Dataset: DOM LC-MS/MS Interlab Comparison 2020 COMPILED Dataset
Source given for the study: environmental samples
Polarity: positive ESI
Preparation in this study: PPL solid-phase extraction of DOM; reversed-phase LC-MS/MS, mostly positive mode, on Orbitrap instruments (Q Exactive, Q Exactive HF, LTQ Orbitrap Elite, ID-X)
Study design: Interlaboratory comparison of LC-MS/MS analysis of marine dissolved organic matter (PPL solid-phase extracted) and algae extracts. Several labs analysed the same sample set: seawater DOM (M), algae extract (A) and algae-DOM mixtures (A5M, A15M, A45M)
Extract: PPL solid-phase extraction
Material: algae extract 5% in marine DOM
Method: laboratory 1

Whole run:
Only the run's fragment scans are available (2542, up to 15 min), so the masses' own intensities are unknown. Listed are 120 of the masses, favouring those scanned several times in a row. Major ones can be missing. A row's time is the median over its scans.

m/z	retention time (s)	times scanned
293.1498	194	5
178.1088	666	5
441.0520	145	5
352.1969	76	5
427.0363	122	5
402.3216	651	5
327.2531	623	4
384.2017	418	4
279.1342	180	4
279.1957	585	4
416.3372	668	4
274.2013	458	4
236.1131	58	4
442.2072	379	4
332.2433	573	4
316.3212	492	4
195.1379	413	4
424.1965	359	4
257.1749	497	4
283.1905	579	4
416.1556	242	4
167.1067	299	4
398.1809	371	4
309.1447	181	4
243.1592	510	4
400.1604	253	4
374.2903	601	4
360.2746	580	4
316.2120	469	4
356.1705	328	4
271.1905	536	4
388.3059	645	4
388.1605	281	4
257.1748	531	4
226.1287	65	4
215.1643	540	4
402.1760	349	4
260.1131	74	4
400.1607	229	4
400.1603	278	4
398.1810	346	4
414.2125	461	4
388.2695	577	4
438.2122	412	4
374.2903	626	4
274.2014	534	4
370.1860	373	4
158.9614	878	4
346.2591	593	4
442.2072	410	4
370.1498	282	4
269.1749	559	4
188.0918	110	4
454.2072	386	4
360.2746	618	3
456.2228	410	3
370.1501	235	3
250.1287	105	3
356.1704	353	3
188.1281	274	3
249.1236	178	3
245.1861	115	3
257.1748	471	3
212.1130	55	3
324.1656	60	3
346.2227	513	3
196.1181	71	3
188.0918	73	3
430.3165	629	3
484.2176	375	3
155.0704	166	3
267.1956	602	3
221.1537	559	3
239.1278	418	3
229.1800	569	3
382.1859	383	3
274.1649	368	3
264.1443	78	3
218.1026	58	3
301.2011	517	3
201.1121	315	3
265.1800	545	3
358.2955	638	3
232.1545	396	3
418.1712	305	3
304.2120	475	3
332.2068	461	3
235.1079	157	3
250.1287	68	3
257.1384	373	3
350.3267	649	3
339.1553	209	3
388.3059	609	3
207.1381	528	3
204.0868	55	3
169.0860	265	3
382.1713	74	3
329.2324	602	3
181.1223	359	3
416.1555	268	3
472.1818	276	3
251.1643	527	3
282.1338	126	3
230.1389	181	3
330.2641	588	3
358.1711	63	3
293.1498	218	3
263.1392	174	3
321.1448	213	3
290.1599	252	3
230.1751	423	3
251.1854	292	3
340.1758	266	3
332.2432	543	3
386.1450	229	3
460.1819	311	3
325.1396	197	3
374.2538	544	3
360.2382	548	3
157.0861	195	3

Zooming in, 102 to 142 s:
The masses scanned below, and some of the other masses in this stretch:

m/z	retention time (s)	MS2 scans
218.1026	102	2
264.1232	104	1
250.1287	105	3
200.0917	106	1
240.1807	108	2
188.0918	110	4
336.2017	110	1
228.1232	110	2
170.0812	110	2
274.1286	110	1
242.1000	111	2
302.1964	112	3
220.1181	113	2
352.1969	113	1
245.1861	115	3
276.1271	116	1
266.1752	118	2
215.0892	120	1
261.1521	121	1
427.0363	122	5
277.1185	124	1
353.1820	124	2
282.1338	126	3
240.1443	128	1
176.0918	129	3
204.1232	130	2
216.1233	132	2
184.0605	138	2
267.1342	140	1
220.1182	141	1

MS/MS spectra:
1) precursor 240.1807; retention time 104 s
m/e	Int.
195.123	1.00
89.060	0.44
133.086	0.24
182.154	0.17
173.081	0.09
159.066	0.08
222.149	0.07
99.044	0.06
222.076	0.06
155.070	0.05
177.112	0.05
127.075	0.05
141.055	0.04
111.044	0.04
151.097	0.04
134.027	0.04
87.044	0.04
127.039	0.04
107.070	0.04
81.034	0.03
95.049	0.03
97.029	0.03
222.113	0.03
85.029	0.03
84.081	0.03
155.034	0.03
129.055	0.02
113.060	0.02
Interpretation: Likely formula C10H22O5 ([M+NH4]+, ion C10H26NO5+). Class: Organooxygen compounds.
Possible structures for C10H22O5 [M+NH4]+ (probability):
- 3,6,9,12-Tetraoxatetradecan-1-ol, CCOCCOCCOCCOCCO: 0.43
- other: 0.57
Annotated peaks:
- m/z 87.044 C4H7O2+
- m/z 89.060 C4H9O2+
- m/z 99.044 C5H7O2+
- m/z 111.044 C6H7O2+
- m/z 127.075 C7H11O2+
- m/z 151.097 C6H15O4+ loss of C4H11NO
- m/z 177.112 C8H17O4+
- m/z 195.123 C8H19O5+ loss of C2H7N

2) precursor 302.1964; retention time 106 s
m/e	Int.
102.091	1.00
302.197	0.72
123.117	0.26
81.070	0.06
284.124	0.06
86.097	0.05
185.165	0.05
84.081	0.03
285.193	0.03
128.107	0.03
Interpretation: [M+H]+ of C15H27NO5; best candidate, uncertain: CC1(C)CC(OC(=O)CCC(=O)O)CC(C)(C)N1CCO.
Possible structures for C15H27NO5 [M+H]+ (probability):
- CC1(C)CC(OC(=O)CCC(=O)O)CC(C)(C)N1CCO: 0.64
- CC1(C)CC(O)CC(C)(C)N1CCOC(=O)CCC(=O)O: 0.05
- CCON1C(C)(C)CC(OC(=O)CCC(=O)O)CC1(C)C: 0.04
- CC(O)N1C(C)(C)CC(OC(=O)CCC(=O)O)CC1(C)C: 0.03
- other: 0.24
Annotated peaks:
- m/z 81.070 C6H9+
- m/z 86.097 C5H12N+
- m/z 102.091 C5H12NO+
- m/z 123.117 C9H15+
- m/z 302.197 precursor

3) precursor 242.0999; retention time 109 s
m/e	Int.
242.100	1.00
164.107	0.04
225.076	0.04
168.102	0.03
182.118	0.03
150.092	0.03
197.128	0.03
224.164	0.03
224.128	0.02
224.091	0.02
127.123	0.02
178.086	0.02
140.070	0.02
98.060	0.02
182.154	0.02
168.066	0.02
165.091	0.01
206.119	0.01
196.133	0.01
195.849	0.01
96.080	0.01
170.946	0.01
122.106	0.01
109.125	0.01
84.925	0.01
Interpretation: The ion is C9H17NNaO5+. Another ion of the same compound would help confirm this.

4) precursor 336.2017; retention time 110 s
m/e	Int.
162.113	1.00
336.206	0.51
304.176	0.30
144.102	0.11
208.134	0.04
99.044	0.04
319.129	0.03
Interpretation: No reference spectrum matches. Tentative formulas, best first: C15H30NO7+, score 0.72. Under C15H30NO7+: fragments: 304.176 C14H26NO6+, 208.134 C12H18NO2+, 162.113 C7H16NO3+. Precursor loses CH4O to 304.176.

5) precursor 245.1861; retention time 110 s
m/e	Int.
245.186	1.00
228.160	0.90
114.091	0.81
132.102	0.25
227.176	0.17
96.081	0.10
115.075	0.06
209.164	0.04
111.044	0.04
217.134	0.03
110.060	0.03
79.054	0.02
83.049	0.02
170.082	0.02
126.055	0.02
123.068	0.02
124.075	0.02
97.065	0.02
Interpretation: Likely N-(6-aminohexanoyl)-6-aminohexanoic acid, NCCCCCC(=O)NCCCCCC(=O)O (C12H24N2O3, [M+H]+). Class: Fatty Acyls.
Possible structures for C12H24N2O3 [M+H]+ (probability):
- N-(6-aminohexanoyl)-6-aminohexanoic acid, NCCCCCC(=O)NCCCCCC(=O)O: 0.74
- other: 0.26
Annotated peaks:
- m/z 96.081 C6H10N+
- m/z 114.091 C6H12NO+ (piece *C(=O)CCCCCN)
- m/z 115.075 C6H11O2+ (piece *CCCCCC(=O)O)
- m/z 132.102 C6H14NO2+ (piece *NCCCCCC(=O)O)
- m/z 209.164 C12H21N2O+ loss of 2 H2O
- m/z 227.176 C12H23N2O2+ loss of H2O
- m/z 228.160 C12H22NO3+ loss of NH3
- m/z 245.186 precursor

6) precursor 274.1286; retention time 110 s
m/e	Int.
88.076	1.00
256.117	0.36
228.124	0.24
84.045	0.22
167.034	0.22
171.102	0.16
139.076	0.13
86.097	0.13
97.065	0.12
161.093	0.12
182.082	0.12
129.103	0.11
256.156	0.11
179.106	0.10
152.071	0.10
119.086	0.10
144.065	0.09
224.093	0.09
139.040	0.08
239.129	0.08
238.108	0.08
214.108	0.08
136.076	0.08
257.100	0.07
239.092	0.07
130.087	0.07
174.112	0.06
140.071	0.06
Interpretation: Likely formula C12H19NO6 ([M+H]+, ion C12H20NO6+).
Annotated peaks:
- m/z 84.045 C4H6NO+
- m/z 86.097 C5H12N+
- m/z 88.076 C4H10NO+
- m/z 97.065 C6H9O+
- m/z 119.086 C9H11+
- m/z 130.087 C6H12NO2+
- m/z 136.076 C8H10NO+
- m/z 139.040 C7H7O3+
- m/z 139.076 C8H11O2+
- m/z 140.071 C7H10NO2+
- m/z 144.065 C6H10NO3+
- m/z 152.071 C8H10NO2+
- m/z 171.102 C9H15O3+
- m/z 174.112 C8H16NO3+
- m/z 179.106 C11H15O2+ loss of CH5NO4
- m/z 182.082 C9H12NO3+ loss of C3H8O3
- m/z 214.108 C10H16NO4+ loss of C2H4O2
- m/z 224.093 C11H14NO4+
- m/z 228.124 C11H18NO4+ loss of CH2O2
- m/z 238.108 C12H16NO4+ loss of 2 H2O
- m/z 239.092 C12H15O5+ loss of H2O + NH3

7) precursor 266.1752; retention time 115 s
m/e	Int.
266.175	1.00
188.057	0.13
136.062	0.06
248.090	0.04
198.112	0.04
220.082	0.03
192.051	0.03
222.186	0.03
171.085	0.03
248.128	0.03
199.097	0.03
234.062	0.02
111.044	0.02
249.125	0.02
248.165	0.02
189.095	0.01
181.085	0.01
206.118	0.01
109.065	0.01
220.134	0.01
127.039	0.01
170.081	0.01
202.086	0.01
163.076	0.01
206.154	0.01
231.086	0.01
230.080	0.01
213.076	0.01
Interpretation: Tentative composition C15H24NO3+. This spectrum alone may not be enough to confirm it.

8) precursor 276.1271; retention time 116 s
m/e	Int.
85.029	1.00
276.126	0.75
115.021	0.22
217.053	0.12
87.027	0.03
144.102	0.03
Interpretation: Tentative composition C12H22NO4S+.
Annotated peaks:
- m/z 85.029 C4H5O2+
- m/z 115.021 C5H7OS+
- m/z 217.053 C9H13O4S+ loss of C3H9N
- m/z 276.126 precursor

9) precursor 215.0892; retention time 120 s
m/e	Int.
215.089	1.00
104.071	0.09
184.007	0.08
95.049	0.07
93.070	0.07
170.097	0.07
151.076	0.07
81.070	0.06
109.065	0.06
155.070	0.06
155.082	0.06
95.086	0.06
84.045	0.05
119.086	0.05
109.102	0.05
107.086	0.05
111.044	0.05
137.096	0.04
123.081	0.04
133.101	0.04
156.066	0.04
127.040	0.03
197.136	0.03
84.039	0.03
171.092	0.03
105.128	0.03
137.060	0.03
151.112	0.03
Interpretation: Tentative composition C8H16NaO5+. This spectrum alone may not be enough to confirm it.

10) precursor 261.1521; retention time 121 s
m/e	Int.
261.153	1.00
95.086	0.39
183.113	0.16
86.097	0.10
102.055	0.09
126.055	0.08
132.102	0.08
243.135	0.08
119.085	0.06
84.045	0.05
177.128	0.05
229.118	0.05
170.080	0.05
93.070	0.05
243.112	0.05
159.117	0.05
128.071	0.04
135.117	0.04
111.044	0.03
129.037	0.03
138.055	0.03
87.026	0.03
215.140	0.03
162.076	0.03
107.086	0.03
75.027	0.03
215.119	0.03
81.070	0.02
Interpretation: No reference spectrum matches. No formula scored well. Low-mass fragments fit 132.102 C6H14NO2+, 95.086 C7H11+, 81.070 C6H9+.

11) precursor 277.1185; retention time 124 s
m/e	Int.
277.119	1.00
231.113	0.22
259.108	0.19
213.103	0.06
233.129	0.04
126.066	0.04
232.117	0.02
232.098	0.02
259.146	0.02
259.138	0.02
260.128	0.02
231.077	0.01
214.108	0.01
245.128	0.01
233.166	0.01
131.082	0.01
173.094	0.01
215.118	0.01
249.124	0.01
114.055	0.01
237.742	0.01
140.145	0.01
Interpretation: Tentative composition C14H17N2O4+.
Annotated peaks:
- m/z 114.055 C5H8NO2+
- m/z 131.082 C5H11N2O2+
- m/z 213.103 C13H13N2O+ loss of CH2O2 + H2O
- m/z 215.118 C13H15N2O+ loss of CH2O3
- m/z 231.077 C12H11N2O3+ loss of C2H6O
- m/z 231.113 C13H15N2O2+ loss of CH2O2
- m/z 232.098 C13H14NO3+ loss of CH3NO
- m/z 233.129 C13H17N2O2+ loss of CO2
- m/z 249.124 C13H17N2O3+ loss of CO
- m/z 259.108 C14H15N2O3+ loss of H2O
- m/z 277.119 precursor

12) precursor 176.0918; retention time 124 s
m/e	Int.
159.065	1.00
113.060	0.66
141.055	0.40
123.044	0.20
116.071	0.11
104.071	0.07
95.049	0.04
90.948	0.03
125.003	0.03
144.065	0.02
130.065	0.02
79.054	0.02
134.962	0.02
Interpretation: Likely formula C7H10O4 ([M+NH4]+, ion C7H14NO4+).
Annotated peaks:
- m/z 95.049 C6H7O+
- m/z 113.060 C6H9O2+ loss of CH5NO2
- m/z 123.044 C7H7O2+ loss of 2 H2O + NH3
- m/z 141.055 C7H9O3+ loss of H2O + NH3
- m/z 159.065 C7H11O4+ loss of NH3

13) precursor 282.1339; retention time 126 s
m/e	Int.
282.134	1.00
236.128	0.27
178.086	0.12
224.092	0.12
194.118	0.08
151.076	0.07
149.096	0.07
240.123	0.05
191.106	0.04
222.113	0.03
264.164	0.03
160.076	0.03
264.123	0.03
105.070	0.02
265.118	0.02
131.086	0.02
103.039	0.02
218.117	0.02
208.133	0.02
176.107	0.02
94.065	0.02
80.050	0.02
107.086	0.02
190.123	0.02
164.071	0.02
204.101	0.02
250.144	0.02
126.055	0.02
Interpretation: Likely formula C14H19NO5 ([M+H]+, ion C14H20NO5+). Class: Carboxylic acids and derivatives.
Possible structures for C14H19NO5 [M+H]+ (probability):
- CC(=O)C=CC=C(C)C1CNC(C(=O)O)C1CC(=O)O (in silico): 0.22
- other: 0.78
Annotated peaks:
- m/z 80.050 C5H6N+
- m/z 94.065 C6H8N+
- m/z 103.039 C4H7O3+
- m/z 105.070 C8H9+
- m/z 107.086 C8H11+
- m/z 126.055 C6H8NO2+
- m/z 131.086 C10H11+
- m/z 149.096 C10H13O+
- m/z 151.076 C9H11O2+
- m/z 160.076 C10H10NO+
- m/z 164.071 C9H10NO2+
- m/z 176.107 C11H14NO+
- m/z 178.086 C10H12NO2+
- m/z 190.123 C12H16NO+ loss of C2H4O4
- m/z 191.106 C12H15O2+ loss of C2H5NO3
- m/z 194.118 C11H16NO2+ loss of C3H4O3
- m/z 204.101 C12H14NO2+ loss of C2H6O3
- m/z 208.133 C12H18NO2+ loss of C2H2O3
- m/z 218.117 C13H16NO2+ loss of CH2O2 + H2O
- m/z 222.113 C12H16NO3+ loss of C2H4O2
- m/z 224.092 C11H14NO4+ loss of C3H6O
- m/z 236.128 C13H18NO3+ loss of CH2O2
- m/z 240.123 C12H18NO4+ loss of C2H2O
- m/z 264.123 C14H18NO4+ loss of H2O
- m/z 282.134 precursor

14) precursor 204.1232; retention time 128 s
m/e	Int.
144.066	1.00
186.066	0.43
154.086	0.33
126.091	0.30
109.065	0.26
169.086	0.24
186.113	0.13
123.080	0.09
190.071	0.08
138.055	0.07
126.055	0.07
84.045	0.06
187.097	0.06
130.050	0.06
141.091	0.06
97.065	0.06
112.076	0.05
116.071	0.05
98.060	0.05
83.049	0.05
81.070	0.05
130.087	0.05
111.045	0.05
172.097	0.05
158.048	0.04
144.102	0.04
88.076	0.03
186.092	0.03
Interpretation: The ion is C9H18NO4+.
Annotated peaks:
- m/z 81.070 C6H9+
- m/z 83.049 C5H7O+
- m/z 84.045 C4H6NO+
- m/z 97.065 C6H9O+
- m/z 98.060 C5H8NO+
- m/z 109.065 C7H9O+
- m/z 111.045 C6H7O2+
- m/z 112.076 C6H10NO+ loss of C3H8O3
- m/z 116.071 C5H10NO2+ loss of C4H8O2
- m/z 123.080 C8H11O+
- m/z 126.055 C6H8NO2+
- m/z 126.091 C7H12NO+ loss of C2H6O3
- m/z 130.050 C5H8NO3+ loss of C4H10O
- m/z 130.087 C6H12NO2+ loss of C3H6O2
- m/z 138.055 C7H8NO2+
- m/z 141.091 C8H13O2+ loss of CH5NO2
- m/z 144.066 C6H10NO3+ loss of C3H8O
- m/z 144.102 C7H14NO2+ loss of C2H4O2
- m/z 154.086 C8H12NO2+
- m/z 169.086 C9H13O3+ loss of H2O + NH3
- m/z 172.097 C8H14NO3+ loss of CH4O
- m/z 186.113 C9H16NO3+ loss of H2O
- m/z 187.097 C9H15O4+ loss of NH3

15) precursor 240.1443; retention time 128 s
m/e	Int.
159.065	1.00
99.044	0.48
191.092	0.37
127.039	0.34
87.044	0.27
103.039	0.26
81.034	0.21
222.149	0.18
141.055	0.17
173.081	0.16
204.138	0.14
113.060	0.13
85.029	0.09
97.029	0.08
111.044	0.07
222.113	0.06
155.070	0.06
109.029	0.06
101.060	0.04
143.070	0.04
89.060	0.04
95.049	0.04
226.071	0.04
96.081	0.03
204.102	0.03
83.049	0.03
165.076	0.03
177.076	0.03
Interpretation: Likely formula C9H18O6 ([M+NH4]+, ion C9H22NO6+).
Annotated peaks:
- m/z 81.034 C5H5O+
- m/z 85.029 C4H5O2+
- m/z 87.044 C4H7O2+
- m/z 89.060 C4H9O2+
- m/z 97.029 C5H5O2+
- m/z 99.044 C5H7O2+
- m/z 101.060 C5H9O2+
- m/z 103.039 C4H7O3+
- m/z 109.029 C6H5O2+
- m/z 111.044 C6H7O2+
- m/z 113.060 C6H9O2+
- m/z 127.039 C6H7O3+
- m/z 141.055 C7H9O3+
- m/z 143.070 C7H11O3+
- m/z 155.070 C8H11O3+
- m/z 159.065 C7H11O4+
- m/z 173.081 C8H13O4+
- m/z 191.092 C8H15O5+

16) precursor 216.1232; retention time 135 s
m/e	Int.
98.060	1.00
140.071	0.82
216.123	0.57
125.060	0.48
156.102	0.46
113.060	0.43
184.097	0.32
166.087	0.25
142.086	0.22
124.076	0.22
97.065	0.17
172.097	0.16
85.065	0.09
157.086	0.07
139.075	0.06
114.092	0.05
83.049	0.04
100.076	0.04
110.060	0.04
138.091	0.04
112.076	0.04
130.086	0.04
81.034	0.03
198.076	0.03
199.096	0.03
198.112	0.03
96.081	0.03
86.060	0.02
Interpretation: The ion is C10H18NO4+.
Annotated peaks:
- m/z 83.049 C5H7O+
- m/z 85.065 C5H9O+
- m/z 97.065 C6H9O+
- m/z 98.060 C5H8NO+
- m/z 100.076 C5H10NO+
- m/z 113.060 C6H9O2+
- m/z 114.092 C6H12NO+
- m/z 124.076 C7H10NO+ loss of C3H8O3
- m/z 125.060 C7H9O2+ loss of C3H9NO2
- m/z 139.075 C8H11O2+ loss of C2H7NO2
- m/z 140.071 C7H10NO2+ loss of C3H8O2
- m/z 142.086 C7H12NO2+ loss of C3H6O2
- m/z 156.102 C8H14NO2+ loss of C2H4O2
- m/z 157.086 C8H13O3+ loss of C2H5NO
- m/z 166.087 C9H12NO2+
- m/z 172.097 C8H14NO3+ loss of C2H4O
- m/z 184.097 C9H14NO3+ loss of CH4O
- m/z 216.123 precursor

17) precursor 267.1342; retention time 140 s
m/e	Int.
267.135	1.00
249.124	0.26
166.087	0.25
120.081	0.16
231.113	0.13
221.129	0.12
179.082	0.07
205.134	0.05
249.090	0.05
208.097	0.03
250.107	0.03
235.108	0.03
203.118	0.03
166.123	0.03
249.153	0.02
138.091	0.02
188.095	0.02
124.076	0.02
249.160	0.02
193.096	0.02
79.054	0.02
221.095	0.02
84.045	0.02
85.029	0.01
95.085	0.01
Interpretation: Likely formula C13H18N2O4 ([M+H]+, ion C13H19N2O4+).
Annotated peaks:
- m/z 79.054 C6H7+
- m/z 84.045 C4H6NO+
- m/z 85.029 C4H5O2+
- m/z 95.085 C7H11+
- m/z 120.081 C8H10N+
- m/z 124.076 C7H10NO+
- m/z 138.091 C8H12NO+
- m/z 166.087 C9H12NO2+
- m/z 166.123 C10H16NO+
- m/z 179.082 C9H11N2O2+ loss of C4H8O2
- m/z 203.118 C12H15N2O+ loss of CH2O2 + H2O
- m/z 205.134 C12H17N2O+ loss of CH2O3
- m/z 208.097 C11H14NO3+ loss of C2H5NO
- m/z 221.129 C12H17N2O2+ loss of CH2O2
- m/z 231.113 C13H15N2O2+ loss of 2 H2O
- m/z 235.108 C12H15N2O3+ loss of CH4O
- m/z 249.124 C13H17N2O3+ loss of H2O
- m/z 250.107 C13H16NO4+ loss of NH3
- m/z 267.135 precursor

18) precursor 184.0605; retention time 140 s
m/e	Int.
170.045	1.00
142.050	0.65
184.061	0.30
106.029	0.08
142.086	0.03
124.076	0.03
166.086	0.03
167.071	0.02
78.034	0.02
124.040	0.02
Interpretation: Likely formula C8H9NO4 ([M+H]+, ion C8H10NO4+). Class: Pyridines and derivatives.
Possible structures for C8H9NO4 [M+H]+ (probability):
- methyl 5-(dihydroxymethyl)pyridine-2-carboxylate, COC(=O)c1ccc(C(O)O)cn1: 0.16
- other: 0.84
Annotated peaks:
- m/z 106.029 C6H4NO+ loss of C2H6O3
- m/z 142.050 C6H8NO3+ loss of C2H2O
- m/z 170.045 C7H8NO4+ loss of CH2
- m/z 184.061 precursor

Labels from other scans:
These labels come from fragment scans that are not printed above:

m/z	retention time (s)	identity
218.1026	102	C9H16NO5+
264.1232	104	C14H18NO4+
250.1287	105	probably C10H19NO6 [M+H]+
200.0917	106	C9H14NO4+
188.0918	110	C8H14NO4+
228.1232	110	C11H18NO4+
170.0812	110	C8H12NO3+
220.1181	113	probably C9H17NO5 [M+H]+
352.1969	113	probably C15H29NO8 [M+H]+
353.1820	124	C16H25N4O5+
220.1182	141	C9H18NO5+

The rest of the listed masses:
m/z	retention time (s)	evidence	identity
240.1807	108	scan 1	probably C10H22O5 [M+NH4]+
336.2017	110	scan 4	unassigned
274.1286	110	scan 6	probably C12H19NO6 [M+H]+
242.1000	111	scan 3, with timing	probably [M+Na]+ of the molecule that gives 220.1181 (C9H17NO5)
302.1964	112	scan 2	tentatively CC1(C)CC(OC(=O)CCC(=O)O)CC(C)(C)N1CCO, C15H27NO5 [M+H]+, usually a lab contaminant
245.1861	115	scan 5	likely N-(6-aminohexanoyl)-6-aminohexanoic acid, C12H24N2O3 [M+H]+, usually a lab contaminant
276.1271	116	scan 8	tentatively C12H22NO4S+
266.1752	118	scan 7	tentatively C15H24NO3+
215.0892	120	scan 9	tentatively C8H16NaO5+
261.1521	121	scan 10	unassigned
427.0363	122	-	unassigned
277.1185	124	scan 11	tentatively C14H17N2O4+
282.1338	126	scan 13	probably C14H19NO5 [M+H]+
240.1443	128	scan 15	probably C9H18O6 [M+NH4]+
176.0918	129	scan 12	probably C7H10O4 [M+NH4]+
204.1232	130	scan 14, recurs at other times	C9H18NO4+ (perhaps background, or a peak's tail)
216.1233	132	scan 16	C10H18NO4+
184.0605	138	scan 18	probably C8H9NO4 [M+H]+
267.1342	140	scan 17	probably C13H18N2O4 [M+H]+

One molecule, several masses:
- At 113 s, 2 masses probably come from one molecule, C9H17NO5: 220.1181 [M+H]+ and 242.1000 [M+Na]+.